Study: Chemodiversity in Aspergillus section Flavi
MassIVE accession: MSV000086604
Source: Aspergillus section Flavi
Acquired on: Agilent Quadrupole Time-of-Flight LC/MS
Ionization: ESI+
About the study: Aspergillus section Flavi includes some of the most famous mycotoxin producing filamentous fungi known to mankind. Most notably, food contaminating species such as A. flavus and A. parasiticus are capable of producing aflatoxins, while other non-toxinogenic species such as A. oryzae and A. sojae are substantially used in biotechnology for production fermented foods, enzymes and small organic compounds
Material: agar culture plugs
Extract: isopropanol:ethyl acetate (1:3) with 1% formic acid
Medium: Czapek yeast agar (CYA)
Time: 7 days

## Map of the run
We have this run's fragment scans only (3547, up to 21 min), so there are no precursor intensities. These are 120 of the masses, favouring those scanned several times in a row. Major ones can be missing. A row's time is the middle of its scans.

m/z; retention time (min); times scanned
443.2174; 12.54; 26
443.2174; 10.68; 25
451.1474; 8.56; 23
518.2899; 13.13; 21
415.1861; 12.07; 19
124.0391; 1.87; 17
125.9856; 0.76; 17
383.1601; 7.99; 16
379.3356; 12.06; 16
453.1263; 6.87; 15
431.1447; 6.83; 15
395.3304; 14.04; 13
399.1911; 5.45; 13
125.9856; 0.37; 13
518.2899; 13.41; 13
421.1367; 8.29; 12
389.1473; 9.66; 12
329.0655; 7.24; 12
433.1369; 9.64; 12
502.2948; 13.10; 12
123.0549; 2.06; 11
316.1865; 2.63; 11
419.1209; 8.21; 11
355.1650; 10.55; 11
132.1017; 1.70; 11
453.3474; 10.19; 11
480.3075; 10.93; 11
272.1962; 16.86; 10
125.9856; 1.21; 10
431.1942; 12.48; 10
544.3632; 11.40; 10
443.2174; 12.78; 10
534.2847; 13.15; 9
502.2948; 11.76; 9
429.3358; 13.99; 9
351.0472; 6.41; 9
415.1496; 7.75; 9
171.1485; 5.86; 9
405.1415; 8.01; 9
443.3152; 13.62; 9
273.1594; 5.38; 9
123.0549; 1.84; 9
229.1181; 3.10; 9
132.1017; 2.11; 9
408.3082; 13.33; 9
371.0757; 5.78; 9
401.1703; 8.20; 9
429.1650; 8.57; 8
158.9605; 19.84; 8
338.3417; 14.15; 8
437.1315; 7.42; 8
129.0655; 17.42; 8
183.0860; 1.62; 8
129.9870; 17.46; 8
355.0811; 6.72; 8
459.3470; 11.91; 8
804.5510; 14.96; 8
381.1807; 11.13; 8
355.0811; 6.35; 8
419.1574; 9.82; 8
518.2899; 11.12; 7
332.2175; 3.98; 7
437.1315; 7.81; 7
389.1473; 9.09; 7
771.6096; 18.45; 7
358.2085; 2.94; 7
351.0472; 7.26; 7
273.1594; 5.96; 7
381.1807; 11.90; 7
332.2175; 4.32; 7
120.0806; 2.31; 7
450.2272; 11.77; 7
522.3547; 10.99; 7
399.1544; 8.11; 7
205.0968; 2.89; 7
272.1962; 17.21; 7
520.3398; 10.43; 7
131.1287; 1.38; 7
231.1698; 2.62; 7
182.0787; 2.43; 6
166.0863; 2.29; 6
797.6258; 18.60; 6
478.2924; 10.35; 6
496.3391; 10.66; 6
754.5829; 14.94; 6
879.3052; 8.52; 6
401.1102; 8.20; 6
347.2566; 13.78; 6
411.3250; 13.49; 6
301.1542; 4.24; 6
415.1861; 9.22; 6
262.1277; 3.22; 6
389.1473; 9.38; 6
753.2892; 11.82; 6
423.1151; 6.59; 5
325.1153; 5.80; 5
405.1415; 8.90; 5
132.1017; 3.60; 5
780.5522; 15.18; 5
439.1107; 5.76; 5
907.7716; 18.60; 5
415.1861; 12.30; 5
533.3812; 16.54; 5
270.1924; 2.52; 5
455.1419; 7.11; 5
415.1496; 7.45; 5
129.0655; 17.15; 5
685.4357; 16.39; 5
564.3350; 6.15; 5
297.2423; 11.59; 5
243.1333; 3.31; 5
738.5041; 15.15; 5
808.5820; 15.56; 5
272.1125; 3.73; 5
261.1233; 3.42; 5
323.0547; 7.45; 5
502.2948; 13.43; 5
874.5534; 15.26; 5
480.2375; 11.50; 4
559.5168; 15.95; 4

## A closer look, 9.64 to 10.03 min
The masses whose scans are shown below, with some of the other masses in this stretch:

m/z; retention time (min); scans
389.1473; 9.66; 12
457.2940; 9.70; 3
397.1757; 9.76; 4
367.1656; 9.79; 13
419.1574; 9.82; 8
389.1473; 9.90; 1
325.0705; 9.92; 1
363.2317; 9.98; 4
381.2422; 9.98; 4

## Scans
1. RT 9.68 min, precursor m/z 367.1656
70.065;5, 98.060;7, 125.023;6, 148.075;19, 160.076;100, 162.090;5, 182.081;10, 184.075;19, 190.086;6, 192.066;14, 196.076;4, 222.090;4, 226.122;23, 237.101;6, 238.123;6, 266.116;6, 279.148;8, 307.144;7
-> C21H23N2O4+; most likely C21H22N2O4 as [M+H]+. No structure assigned.
Possible structures for C21H22N2O4 [M+H]+ (probability): 0.42 Speradine a, CC(=O)C1=C(O)C2C3C4C(=O)N(C)c5cccc(c54)CC3C(C)(C)N2C1=O | 0.58 other
Peak assignments: 70.065 = C4H8N+ | 98.060 = C5H8NO+ | 125.023 = C6H5O3+ | 148.075 = C9H10NO+ | 160.076 = C10H10NO+ | 182.081 = C9H12NO3+ | 184.075 = C12H10NO+ | 190.086 = C11H12NO2+ | 192.066 = C10H10NO3+ | 196.076 = C13H10NO+ | 222.090 = C15H12NO+ | 226.122 = C15H16NO+ | 237.101 = C15H13N2O+ | 238.123 = C16H16NO+ | 266.116 = C17H16NO2+ | 279.148 = C18H19N2O+ (loss of C3H4O3) | 307.144 = C19H19N2O2+ (loss of C2H4O2)

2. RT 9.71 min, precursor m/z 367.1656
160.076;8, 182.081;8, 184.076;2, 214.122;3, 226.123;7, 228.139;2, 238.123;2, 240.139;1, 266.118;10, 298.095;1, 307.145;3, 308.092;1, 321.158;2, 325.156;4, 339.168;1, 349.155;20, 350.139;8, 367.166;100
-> C21H23N2O4+; most likely C21H22N2O4 as [M+H]+. No structure assigned. Class: Isoindoles and derivatives.
Possible structures for C21H22N2O4 [M+H]+ (probability): 0.35 Speradine a, CC(=O)C1=C(O)C2C3C4C(=O)N(C)c5cccc(c54)CC3C(C)(C)N2C1=O | 0.65 other
Peak assignments: 160.076 = C10H10NO+ | 182.081 = C9H12NO3+ | 184.076 = C12H10NO+ | 214.122 = C14H16NO+ | 226.123 = C15H16NO+ | 228.139 = C15H18NO+ | 238.123 = C16H16NO+ | 240.139 = C16H18NO+ | 266.118 = C17H16NO2+ | 307.145 = C19H19N2O2+ (loss of C2H4O2) | 308.092 = C18H14NO4+ (loss of C3H9N) | 321.158 = C20H21N2O2+ (loss of CH2O2) | 339.168 = C20H23N2O3+ (loss of CO) | 349.155 = C21H21N2O3+ (loss of H2O) | 350.139 = C21H20NO4+ (loss of NH3) | 367.166 = C21H23N2O4+ precursor

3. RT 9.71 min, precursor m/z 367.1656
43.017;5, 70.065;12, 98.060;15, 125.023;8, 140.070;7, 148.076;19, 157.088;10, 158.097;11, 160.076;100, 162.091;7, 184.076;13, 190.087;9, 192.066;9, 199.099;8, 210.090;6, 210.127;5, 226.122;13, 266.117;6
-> C21H23N2O4+; most likely C21H22N2O4 as [M+H]+. No structure assigned.
Possible structures for C21H22N2O4 [M+H]+ (probability): 0.42 Speradine a, CC(=O)C1=C(O)C2C3C4C(=O)N(C)c5cccc(c54)CC3C(C)(C)N2C1=O | 0.58 other
Peak assignments: 43.017 = C2H3O+ | 70.065 = C4H8N+ | 98.060 = C5H8NO+ | 125.023 = C6H5O3+ | 140.070 = C7H10NO2+ | 148.076 = C9H10NO+ | 157.088 = C11H11N+• | 158.097 = C11H12N+ | 160.076 = C10H10NO+ | 162.091 = C10H12NO+ | 184.076 = C12H10NO+ | 192.066 = C10H10NO3+ | 210.090 = C14H12NO+ | 210.127 = C15H16N+ | 226.122 = C15H16NO+ | 266.117 = C17H16NO2+

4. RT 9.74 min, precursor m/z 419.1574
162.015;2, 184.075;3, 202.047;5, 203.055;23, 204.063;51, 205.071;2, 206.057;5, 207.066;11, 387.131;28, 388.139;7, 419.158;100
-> C22H24N2NaO5+; most likely C22H24N2O5 as [M+Na]+. No structure assigned.
Peak assignments: 184.075 = C12H10NO+ | 202.047 = C9H9NNaO3+ | 203.055 = C9H10NNaO3+• | 204.063 = C9H11NNaO3+ | 206.057 = C12H9NNaO+ | 207.066 = C11H11O4+ | 387.131 = C21H20N2NaO4+ (loss of CH4O) | 388.139 = C21H21N2NaO4+• | 419.158 = C22H24N2NaO5+ precursor

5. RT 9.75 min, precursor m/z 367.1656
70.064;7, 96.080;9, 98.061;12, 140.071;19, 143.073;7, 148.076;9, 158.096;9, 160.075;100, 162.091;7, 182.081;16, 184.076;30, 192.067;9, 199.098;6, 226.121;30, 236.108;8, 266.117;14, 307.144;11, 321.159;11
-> Precursor loses C2H4O2 to 307.144. Ranked ion formulas (unconfirmed): C21H23N2O4+, score 0.88. The first would be C21H22N2O4 as [M+H]+. Assuming C21H23N2O4+: fragments: 321.159 C20H21N2O2+, 307.144 C19H19N2O2+, 266.117 C17H16NO2+, 236.108 C16H14NO+, 226.121 C15H16NO+, 184.076 C12H10NO+, 182.081 C9H12NO3+, 162.091 C10H12NO+, 160.075 C10H10NO+, 158.096 C11H12N+, 148.076 C9H10NO+, 140.071 C7H10NO2+, 98.061 C5H8NO+, 96.080 C6H10N+, 70.064 C4H8N+. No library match.

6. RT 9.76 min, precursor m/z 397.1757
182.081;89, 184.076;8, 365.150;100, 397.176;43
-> Appears at about the same time as scan 4, and together they fit one molecule, C22H24N2O5, as [M+Na]+ there and [M+H]+ here. So this ion is probably C22H25N2O5+.
Possible structures for C22H24N2O5 [M+H]+ (probability): 0.13 COC(=O)CC(c1cc2cc(C)cc(C)c2[nH]c1=O)c1c(O)cc(C)n(C)c1=O (in silico) | 0.87 other
Peak assignments: 182.081 = C9H12NO3+ | 184.076 = C12H10NO+ | 365.150 = C21H21N2O4+ (loss of CH4O) | 397.176 = C22H25N2O5+ precursor

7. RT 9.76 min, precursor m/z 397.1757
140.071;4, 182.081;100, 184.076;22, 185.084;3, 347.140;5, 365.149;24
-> Appears at about the same time as scan 4, and together they fit one molecule, C22H24N2O5, as [M+Na]+ there and [M+H]+ here. So this ion is probably C22H25N2O5+.
Possible structures for C22H24N2O5 [M+H]+ (probability): 0.13 COC(=O)CC(c1cc2cc(C)cc(C)c2[nH]c1=O)c1c(O)cc(C)n(C)c1=O (in silico) | 0.87 other
Peak assignments: 182.081 = C9H12NO3+ | 184.076 = C12H10NO+ | 347.140 = C21H19N2O3+ | 365.149 = C21H21N2O4+ (loss of CH4O)

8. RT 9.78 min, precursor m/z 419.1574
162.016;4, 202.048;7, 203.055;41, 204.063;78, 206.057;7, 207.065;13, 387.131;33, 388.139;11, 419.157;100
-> C22H24N2NaO5+; most likely C22H24N2O5 as [M+Na]+. No structure assigned.
Peak assignments: 162.016 = C6H5NNaO3+ | 202.048 = C9H9NNaO3+ | 203.055 = C9H10NNaO3+• | 204.063 = C9H11NNaO3+ | 206.057 = C12H9NNaO+ | 207.065 = C11H11O4+ | 387.131 = C21H20N2NaO4+ (loss of CH4O) | 388.139 = C21H21N2NaO4+• | 419.157 = C22H24N2NaO5+ precursor

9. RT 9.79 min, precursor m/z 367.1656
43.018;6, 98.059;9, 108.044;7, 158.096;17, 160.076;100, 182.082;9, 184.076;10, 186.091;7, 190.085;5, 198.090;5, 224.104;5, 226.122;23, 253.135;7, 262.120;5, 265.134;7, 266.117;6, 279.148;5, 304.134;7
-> C21H23N2O4+; most likely C21H22N2O4 as [M+H]+. No structure assigned.
Possible structures for C21H22N2O4 [M+H]+ (probability): 0.42 Speradine a, CC(=O)C1=C(O)C2C3C4C(=O)N(C)c5cccc(c54)CC3C(C)(C)N2C1=O | 0.58 other
Peak assignments: 43.018 = C2H3O+ | 98.059 = C5H8NO+ | 108.044 = C6H6NO+ | 158.096 = C11H12N+ | 160.076 = C10H10NO+ | 182.082 = C9H12NO3+ | 184.076 = C12H10NO+ | 186.091 = C12H12NO+ | 198.090 = C13H12NO+ | 226.122 = C15H16NO+ | 265.134 = C17H17N2O+ | 266.117 = C17H16NO2+ | 279.148 = C18H19N2O+ (loss of C3H4O3) | 304.134 = C20H18NO2+ (loss of CH5NO2)

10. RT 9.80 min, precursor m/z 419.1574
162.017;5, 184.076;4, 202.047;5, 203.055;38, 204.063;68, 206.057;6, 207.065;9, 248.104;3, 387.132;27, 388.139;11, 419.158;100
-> C22H24N2NaO5+; most likely C22H24N2O5 as [M+Na]+. No structure assigned.
Peak assignments: 162.017 = C6H5NNaO3+ | 184.076 = C12H10NO+ | 202.047 = C9H9NNaO3+ | 203.055 = C9H10NNaO3+• | 204.063 = C9H11NNaO3+ | 206.057 = C12H9NNaO+ | 207.065 = C11H11O4+ | 248.104 = C15H15NNaO+ | 387.132 = C21H20N2NaO4+ (loss of CH4O) | 388.139 = C21H21N2NaO4+• | 419.158 = C22H24N2NaO5+ precursor

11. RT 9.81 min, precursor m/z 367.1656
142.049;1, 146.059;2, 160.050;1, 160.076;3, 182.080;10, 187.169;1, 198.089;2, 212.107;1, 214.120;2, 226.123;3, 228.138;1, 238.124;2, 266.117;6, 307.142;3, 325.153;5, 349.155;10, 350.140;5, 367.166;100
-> C21H23N2O4+; most likely C21H22N2O4 as [M+H]+. No structure assigned.
Possible structures for C21H22N2O4 [M+H]+ (probability): 0.23 Speradine a, CC(=O)C1=C(O)C2C3C4C(=O)N(C)c5cccc(c54)CC3C(C)(C)N2C1=O | 0.77 other
Peak assignments: 142.049 = C6H8NO3+ | 160.076 = C10H10NO+ | 182.080 = C9H12NO3+ | 198.089 = C10H14O4+• | 212.107 = C14H14NO+ | 226.123 = C15H16NO+ | 228.138 = C15H18NO+ | 266.117 = C17H16NO2+ | 307.142 = C19H19N2O2+ (loss of C2H4O2) | 325.153 = C19H21N2O3+ (loss of C2H2O) | 349.155 = C21H21N2O3+ (loss of H2O) | 350.140 = C21H20NO4+ (loss of NH3) | 367.166 = C21H23N2O4+ precursor

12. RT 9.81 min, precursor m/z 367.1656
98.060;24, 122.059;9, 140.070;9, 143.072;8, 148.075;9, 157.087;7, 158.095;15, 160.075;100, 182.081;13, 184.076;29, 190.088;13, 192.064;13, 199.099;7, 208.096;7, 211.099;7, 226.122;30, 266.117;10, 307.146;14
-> C21H23N2O4+; most likely C21H22N2O4 as [M+H]+. No structure assigned.
Possible structures for C21H22N2O4 [M+H]+ (probability): 0.42 Speradine a, CC(=O)C1=C(O)C2C3C4C(=O)N(C)c5cccc(c54)CC3C(C)(C)N2C1=O | 0.58 other
Peak assignments: 98.060 = C5H8NO+ | 122.059 = C7H8NO+ | 140.070 = C7H10NO2+ | 148.075 = C9H10NO+ | 157.087 = C8H13O3+ | 160.075 = C10H10NO+ | 182.081 = C9H12NO3+ | 184.076 = C12H10NO+ | 208.096 = C11H14NO3+ | 226.122 = C15H16NO+ | 266.117 = C17H16NO2+

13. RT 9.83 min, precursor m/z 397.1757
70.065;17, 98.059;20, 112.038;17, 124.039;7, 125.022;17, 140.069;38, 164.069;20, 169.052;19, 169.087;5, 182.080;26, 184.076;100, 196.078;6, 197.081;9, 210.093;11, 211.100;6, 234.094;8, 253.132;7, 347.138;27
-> Comes out with scan 4, and together they fit one molecule, C22H24N2O5, as [M+Na]+ there and [M+H]+ here. From this scan alone: Small ions: 124.039 C6H6NO2+, 70.065 C4H8N+. No formula scored well. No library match.

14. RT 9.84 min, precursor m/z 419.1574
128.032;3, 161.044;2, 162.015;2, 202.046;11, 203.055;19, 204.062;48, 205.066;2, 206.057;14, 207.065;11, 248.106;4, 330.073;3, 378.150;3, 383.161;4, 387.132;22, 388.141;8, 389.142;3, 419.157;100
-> C22H24N2NaO5+; most likely C22H24N2O5 as [M+Na]+. No structure assigned.
Peak assignments: 128.032 = C3H7NNaO3+ | 161.044 = C6H9O5+ | 202.046 = C9H9NNaO3+ | 203.055 = C9H10NNaO3+• | 204.062 = C9H11NNaO3+ | 206.057 = C12H9NNaO+ | 207.065 = C11H11O4+ | 248.106 = C17H14NO+ | 330.073 = C18H13NNaO4+ (loss of C4H11NO) | 383.161 = C21H23N2O5+ (loss of CHNa) | 387.132 = C21H20N2NaO4+ (loss of CH4O) | 419.157 = C22H24N2NaO5+ precursor

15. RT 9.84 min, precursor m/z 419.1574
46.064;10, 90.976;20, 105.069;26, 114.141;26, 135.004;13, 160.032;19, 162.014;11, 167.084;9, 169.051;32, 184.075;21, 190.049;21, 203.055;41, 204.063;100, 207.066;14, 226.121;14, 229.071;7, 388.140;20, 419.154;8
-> Tentative composition C22H24N2NaO5+.
Peak assignments: 46.064 = C2H8N+ | 105.069 = C8H9+ | 135.004 = C2H3N2O5+ | 167.084 = C13H11+ | 169.051 = C11H7NO+• | 203.055 = C9H10NNaO3+• | 204.063 = C9H11NNaO3+ | 207.066 = C11H11O4+ | 226.121 = C15H16NO+ | 388.140 = C21H21N2NaO4+• | 419.154 = C22H24N2NaO5+ precursor

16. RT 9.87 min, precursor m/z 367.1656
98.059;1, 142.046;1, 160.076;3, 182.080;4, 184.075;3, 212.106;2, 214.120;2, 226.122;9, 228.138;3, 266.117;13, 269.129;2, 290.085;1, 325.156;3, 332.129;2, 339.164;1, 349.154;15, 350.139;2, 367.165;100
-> C21H23N2O4+; most likely C21H22N2O4 as [M+H]+. No structure assigned. Class: Isoindoles and derivatives.
Possible structures for C21H22N2O4 [M+H]+ (probability): 0.35 Speradine a, CC(=O)C1=C(O)C2C3C4C(=O)N(C)c5cccc(c54)CC3C(C)(C)N2C1=O | 0.65 other
Peak assignments: 98.059 = C5H8NO+ | 160.076 = C10H10NO+ | 182.080 = C9H12NO3+ | 184.075 = C12H10NO+ | 212.106 = C14H14NO+ | 226.122 = C15H16NO+ | 228.138 = C15H18NO+ | 266.117 = C17H16NO2+ | 269.129 = C16H17N2O2+ (loss of C5H6O2) | 332.129 = C21H18NO3+ (loss of H2O + NH3) | 349.154 = C21H21N2O3+ (loss of H2O) | 350.139 = C21H20NO4+ (loss of NH3) | 367.165 = C21H23N2O4+ precursor

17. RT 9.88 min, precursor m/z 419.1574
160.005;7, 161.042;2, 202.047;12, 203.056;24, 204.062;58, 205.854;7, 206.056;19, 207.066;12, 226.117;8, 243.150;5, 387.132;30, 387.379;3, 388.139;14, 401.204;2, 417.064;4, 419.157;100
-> C22H24N2NaO5+; most likely C22H24N2O5 as [M+Na]+. No structure assigned.
Peak assignments: 161.042 = C4H10NaO5+ | 202.047 = C9H9NNaO3+ | 203.056 = C9H10NNaO3+• | 204.062 = C9H11NNaO3+ | 207.066 = C11H11O4+ | 243.150 = C15H19N2O+ | 387.132 = C21H20N2NaO4+ (loss of CH4O) | 388.139 = C21H21N2NaO4+• | 419.157 = C22H24N2NaO5+ precursor

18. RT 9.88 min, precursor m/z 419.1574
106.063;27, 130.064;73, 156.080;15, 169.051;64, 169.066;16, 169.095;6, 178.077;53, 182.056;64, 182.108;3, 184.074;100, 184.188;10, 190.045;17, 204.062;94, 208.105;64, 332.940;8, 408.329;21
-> Small ions: 156.080 C11H10N+, 130.064 C9H8N+. No formula scored well. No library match.

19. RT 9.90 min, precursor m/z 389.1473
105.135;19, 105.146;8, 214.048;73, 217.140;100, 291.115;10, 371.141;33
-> Ion formula C21H22N2NaO4+; adduct and structure open. This ion alone may not settle the call.

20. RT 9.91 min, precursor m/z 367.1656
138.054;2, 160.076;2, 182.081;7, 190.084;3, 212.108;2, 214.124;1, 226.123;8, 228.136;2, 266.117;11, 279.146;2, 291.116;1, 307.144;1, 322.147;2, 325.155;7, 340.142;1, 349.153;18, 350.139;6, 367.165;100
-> C21H23N2O4+; most likely C21H22N2O4 as [M+H]+. No structure assigned. Class: Isoindoles and derivatives.
Possible structures for C21H22N2O4 [M+H]+ (probability): 0.36 Speradine a, CC(=O)C1=C(O)C2C3C4C(=O)N(C)c5cccc(c54)CC3C(C)(C)N2C1=O | 0.64 other
Peak assignments: 138.054 = C7H8NO2+ | 160.076 = C10H10NO+ | 182.081 = C9H12NO3+ | 212.108 = C14H14NO+ | 226.123 = C15H16NO+ | 266.117 = C17H16NO2+ | 307.144 = C19H19N2O2+ (loss of C2H4O2) | 325.155 = C19H21N2O3+ (loss of C2H2O) | 349.153 = C21H21N2O3+ (loss of H2O) | 350.139 = C21H20NO4+ (loss of NH3) | 367.165 = C21H23N2O4+ precursor

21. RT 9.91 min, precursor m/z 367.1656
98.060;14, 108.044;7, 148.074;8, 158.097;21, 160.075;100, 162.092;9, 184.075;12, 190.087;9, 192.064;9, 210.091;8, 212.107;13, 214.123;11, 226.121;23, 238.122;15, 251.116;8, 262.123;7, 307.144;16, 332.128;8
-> C21H23N2O4+; most likely C21H22N2O4 as [M+H]+. No structure assigned.
Possible structures for C21H22N2O4 [M+H]+ (probability): 0.42 Speradine a, CC(=O)C1=C(O)C2C3C4C(=O)N(C)c5cccc(c54)CC3C(C)(C)N2C1=O | 0.58 other
Peak assignments: 98.060 = C5H8NO+ | 108.044 = C6H6NO+ | 160.075 = C10H10NO+ | 162.092 = C10H12NO+ | 184.075 = C12H10NO+ | 190.087 = C11H12NO2+ | 210.091 = C14H12NO+ | 212.107 = C14H14NO+ | 214.123 = C14H16NO+ | 226.121 = C15H16NO+ | 238.122 = C16H16NO+ | 262.123 = C18H16NO+ | 307.144 = C19H19N2O2+ (loss of C2H4O2) | 332.128 = C21H18NO3+ (loss of H2O + NH3)

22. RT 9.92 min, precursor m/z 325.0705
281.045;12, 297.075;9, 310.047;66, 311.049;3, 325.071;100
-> [M+H]+ of C18H12O6, probably Sterigmatocystin, COc1cc2c(c3oc4cccc(O)c4c(=O)c13)C1C=COC1O2. Class: Benzopyrans.
Possible structures for C18H12O6 [M+H]+ (probability): 0.79 Sterigmatocystin, COc1cc2c(c3oc4cccc(O)c4c(=O)c13)C1C=COC1O2 | 0.21 other
Peak assignments: 281.045 = C16H9O5+ (loss of C2H4O) | 297.075 = C17H13O5+ (loss of CO) | 310.047 = C17H10O6+• | 325.071 = C18H13O6+ precursor

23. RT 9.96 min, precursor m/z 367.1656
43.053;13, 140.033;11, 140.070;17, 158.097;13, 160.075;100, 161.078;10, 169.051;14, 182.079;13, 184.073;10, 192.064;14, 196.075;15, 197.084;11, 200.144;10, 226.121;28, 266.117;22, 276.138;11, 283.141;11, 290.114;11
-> Tentative composition C21H23N2O4+.
Peak assignments: 43.053 = C3H7+ | 140.070 = C7H10NO2+ | 158.097 = C11H12N+ | 160.075 = C10H10NO+ | 192.064 = C10H10NO3+ | 196.075 = C13H10NO+ | 197.084 = C13H11NO+• | 266.117 = C17H16NO2+ | 276.138 = C19H18NO+ (loss of C2H5NO3)

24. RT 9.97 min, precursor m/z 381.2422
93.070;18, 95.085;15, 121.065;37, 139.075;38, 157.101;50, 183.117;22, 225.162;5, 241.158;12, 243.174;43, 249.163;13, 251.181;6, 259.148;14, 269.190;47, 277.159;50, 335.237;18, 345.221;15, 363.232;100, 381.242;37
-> Ion formula C25H33O3+; adduct and structure open.
Peak assignments: 93.070 = C7H9+ | 95.085 = C7H11+ | 121.065 = C8H9O+ | 139.075 = C8H11O2+ | 157.101 = C12H13+ | 183.117 = C14H15+ | 241.158 = C17H21O+ | 243.174 = C17H23O+ | 249.163 = C19H21+ | 269.190 = C19H25O+ | 277.159 = C20H21O+ | 335.237 = C24H31O+ (loss of CH2O2) | 345.221 = C25H29O+ (loss of 2 H2O) | 363.232 = C25H31O2+ (loss of H2O) | 381.242 = C25H33O3+ precursor

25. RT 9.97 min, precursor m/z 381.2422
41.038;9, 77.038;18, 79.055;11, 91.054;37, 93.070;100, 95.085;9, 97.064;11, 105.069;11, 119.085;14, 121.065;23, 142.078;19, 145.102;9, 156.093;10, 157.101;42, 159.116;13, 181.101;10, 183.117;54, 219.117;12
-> Tentative composition C25H33O3+.
Peak assignments: 41.038 = C3H5+ | 77.038 = C6H5+ | 79.055 = C6H7+ | 91.054 = C7H7+ | 93.070 = C7H9+ | 95.085 = C7H11+ | 97.064 = C6H9O+ | 105.069 = C8H9+ | 119.085 = C9H11+ | 121.065 = C8H9O+ | 142.078 = C11H10+• | 145.102 = C11H13+ | 157.101 = C12H13+ | 159.116 = C12H15+ | 181.101 = C14H13+ | 183.117 = C14H15+ | 219.117 = C17H15+

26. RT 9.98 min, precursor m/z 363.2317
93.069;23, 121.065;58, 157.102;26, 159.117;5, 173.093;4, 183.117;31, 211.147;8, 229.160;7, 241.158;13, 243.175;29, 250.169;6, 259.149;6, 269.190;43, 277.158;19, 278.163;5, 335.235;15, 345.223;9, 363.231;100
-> Tentative composition C25H31O2+.
Peak assignments: 93.069 = C7H9+ | 121.065 = C8H9O+ | 159.117 = C12H15+ | 183.117 = C14H15+ | 211.147 = C16H19+ | 241.158 = C17H21O+ | 243.175 = C17H23O+ | 259.149 = C20H19+ | 269.190 = C19H25O+ (loss of C6H6O) | 277.158 = C20H21O+ (loss of C5H10O) | 335.235 = C24H31O+ (loss of CO) | 363.231 = C25H31O2+ precursor

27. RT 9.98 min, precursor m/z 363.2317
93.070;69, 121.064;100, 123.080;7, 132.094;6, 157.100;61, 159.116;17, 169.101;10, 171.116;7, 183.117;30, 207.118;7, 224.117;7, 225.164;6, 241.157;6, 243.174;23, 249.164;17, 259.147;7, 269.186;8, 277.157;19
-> Tentative composition C25H31O2+.
Peak assignments: 93.070 = C7H9+ | 121.064 = C8H9O+ | 123.080 = C8H11O+ | 157.100 = C12H13+ | 159.116 = C12H15+ | 169.101 = C13H13+ | 171.116 = C13H15+ | 183.117 = C14H15+ | 225.164 = C17H21+ | 241.157 = C17H21O+ | 243.174 = C17H23O+ | 249.164 = C19H21+ | 259.147 = C20H19+ | 277.157 = C20H21O+ (loss of C5H10O)

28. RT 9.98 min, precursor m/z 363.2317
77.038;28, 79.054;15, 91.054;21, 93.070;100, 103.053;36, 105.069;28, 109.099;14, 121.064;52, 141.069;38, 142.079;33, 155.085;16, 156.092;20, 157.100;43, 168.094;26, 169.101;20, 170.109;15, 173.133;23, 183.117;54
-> Ion formula C25H31O2+; adduct and structure open. This ion alone may not settle the call.
Peak assignments: 77.038 = C6H5+ | 79.054 = C6H7+ | 91.054 = C7H7+ | 93.070 = C7H9+ | 103.053 = C8H7+ | 105.069 = C8H9+ | 121.064 = C8H9O+ | 141.069 = C11H9+ | 155.085 = C12H11+ | 156.092 = C12H12+• | 157.100 = C12H13+ | 168.094 = C13H12+• | 169.101 = C13H13+ | 170.109 = C13H14+• | 173.133 = C13H17+ | 183.117 = C14H15+

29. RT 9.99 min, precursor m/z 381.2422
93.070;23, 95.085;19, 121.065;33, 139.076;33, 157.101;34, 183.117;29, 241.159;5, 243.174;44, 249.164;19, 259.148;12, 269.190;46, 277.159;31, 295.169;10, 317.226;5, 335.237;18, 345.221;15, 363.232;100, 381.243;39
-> Ion formula C25H33O3+; adduct and structure open.
Peak assignments: 93.070 = C7H9+ | 95.085 = C7H11+ | 121.065 = C8H9O+ | 139.076 = C8H11O2+ | 157.101 = C12H13+ | 183.117 = C14H15+ | 241.159 = C17H21O+ | 243.174 = C17H23O+ | 249.164 = C19H21+ | 269.190 = C19H25O+ | 277.159 = C20H21O+ | 295.169 = C20H23O2+ (loss of C5H10O) | 317.226 = C24H29+ (loss of CH2O2 + H2O) | 335.237 = C24H31O+ (loss of CH2O2) | 345.221 = C25H29O+ (loss of 2 H2O) | 363.232 = C25H31O2+ (loss of H2O) | 381.243 = C25H33O3+ precursor

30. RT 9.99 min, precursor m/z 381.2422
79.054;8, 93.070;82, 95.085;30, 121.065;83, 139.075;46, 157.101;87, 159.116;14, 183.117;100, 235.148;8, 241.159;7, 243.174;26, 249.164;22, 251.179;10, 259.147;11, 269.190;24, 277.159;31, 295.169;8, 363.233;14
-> Ion formula C25H33O3+; adduct and structure open.
Peak assignments: 79.054 = C6H7+ | 93.070 = C7H9+ | 95.085 = C7H11+ | 121.065 = C8H9O+ | 139.075 = C8H11O2+ | 157.101 = C12H13+ | 159.116 = C12H15+ | 183.117 = C14H15+ | 235.148 = C18H19+ | 241.159 = C17H21O+ | 243.174 = C17H23O+ | 249.164 = C19H21+ | 251.179 = C19H23+ | 269.190 = C19H25O+ | 277.159 = C20H21O+ | 295.169 = C20H23O2+ (loss of C5H10O) | 363.233 = C25H31O2+ (loss of H2O)

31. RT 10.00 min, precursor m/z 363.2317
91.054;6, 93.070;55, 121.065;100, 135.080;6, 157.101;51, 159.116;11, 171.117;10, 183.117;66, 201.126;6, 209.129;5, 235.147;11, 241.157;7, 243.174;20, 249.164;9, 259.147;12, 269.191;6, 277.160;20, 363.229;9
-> Tentative composition C25H31O2+.
Peak assignments: 91.054 = C7H7+ | 93.070 = C7H9+ | 121.065 = C8H9O+ | 135.080 = C9H11O+ | 157.101 = C12H13+ | 159.116 = C12H15+ | 171.117 = C13H15+ | 183.117 = C14H15+ | 235.147 = C18H19+ | 243.174 = C17H23O+ | 249.164 = C19H21+ | 259.147 = C20H19+ | 269.191 = C19H25O+ (loss of C6H6O) | 363.229 = C25H31O2+ precursor

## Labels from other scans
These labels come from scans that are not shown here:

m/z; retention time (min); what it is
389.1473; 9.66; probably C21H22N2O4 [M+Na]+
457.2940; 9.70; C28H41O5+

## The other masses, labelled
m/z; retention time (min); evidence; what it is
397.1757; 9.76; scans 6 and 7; probably C22H24N2O5 [M+H]+
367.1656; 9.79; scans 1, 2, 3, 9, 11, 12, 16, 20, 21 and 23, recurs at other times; probably C21H22N2O4 [M+H]+ (perhaps background, or a peak's tail)
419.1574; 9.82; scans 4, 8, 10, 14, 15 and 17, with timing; probably [M+Na]+ of the molecule that gives 397.1757 (C22H24N2O5)
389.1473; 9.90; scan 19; probably C21H22N2NaO4+
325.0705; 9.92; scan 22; likely Sterigmatocystin, C18H12O6 [M+H]+
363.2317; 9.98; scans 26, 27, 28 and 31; tentatively C25H31O2+
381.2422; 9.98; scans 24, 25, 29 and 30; C25H33O3+

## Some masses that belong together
- At 9.76 min, 2 masses probably come from one molecule, C22H24N2O5: 397.1757 [M+H]+ and 419.1574 [M+Na]+.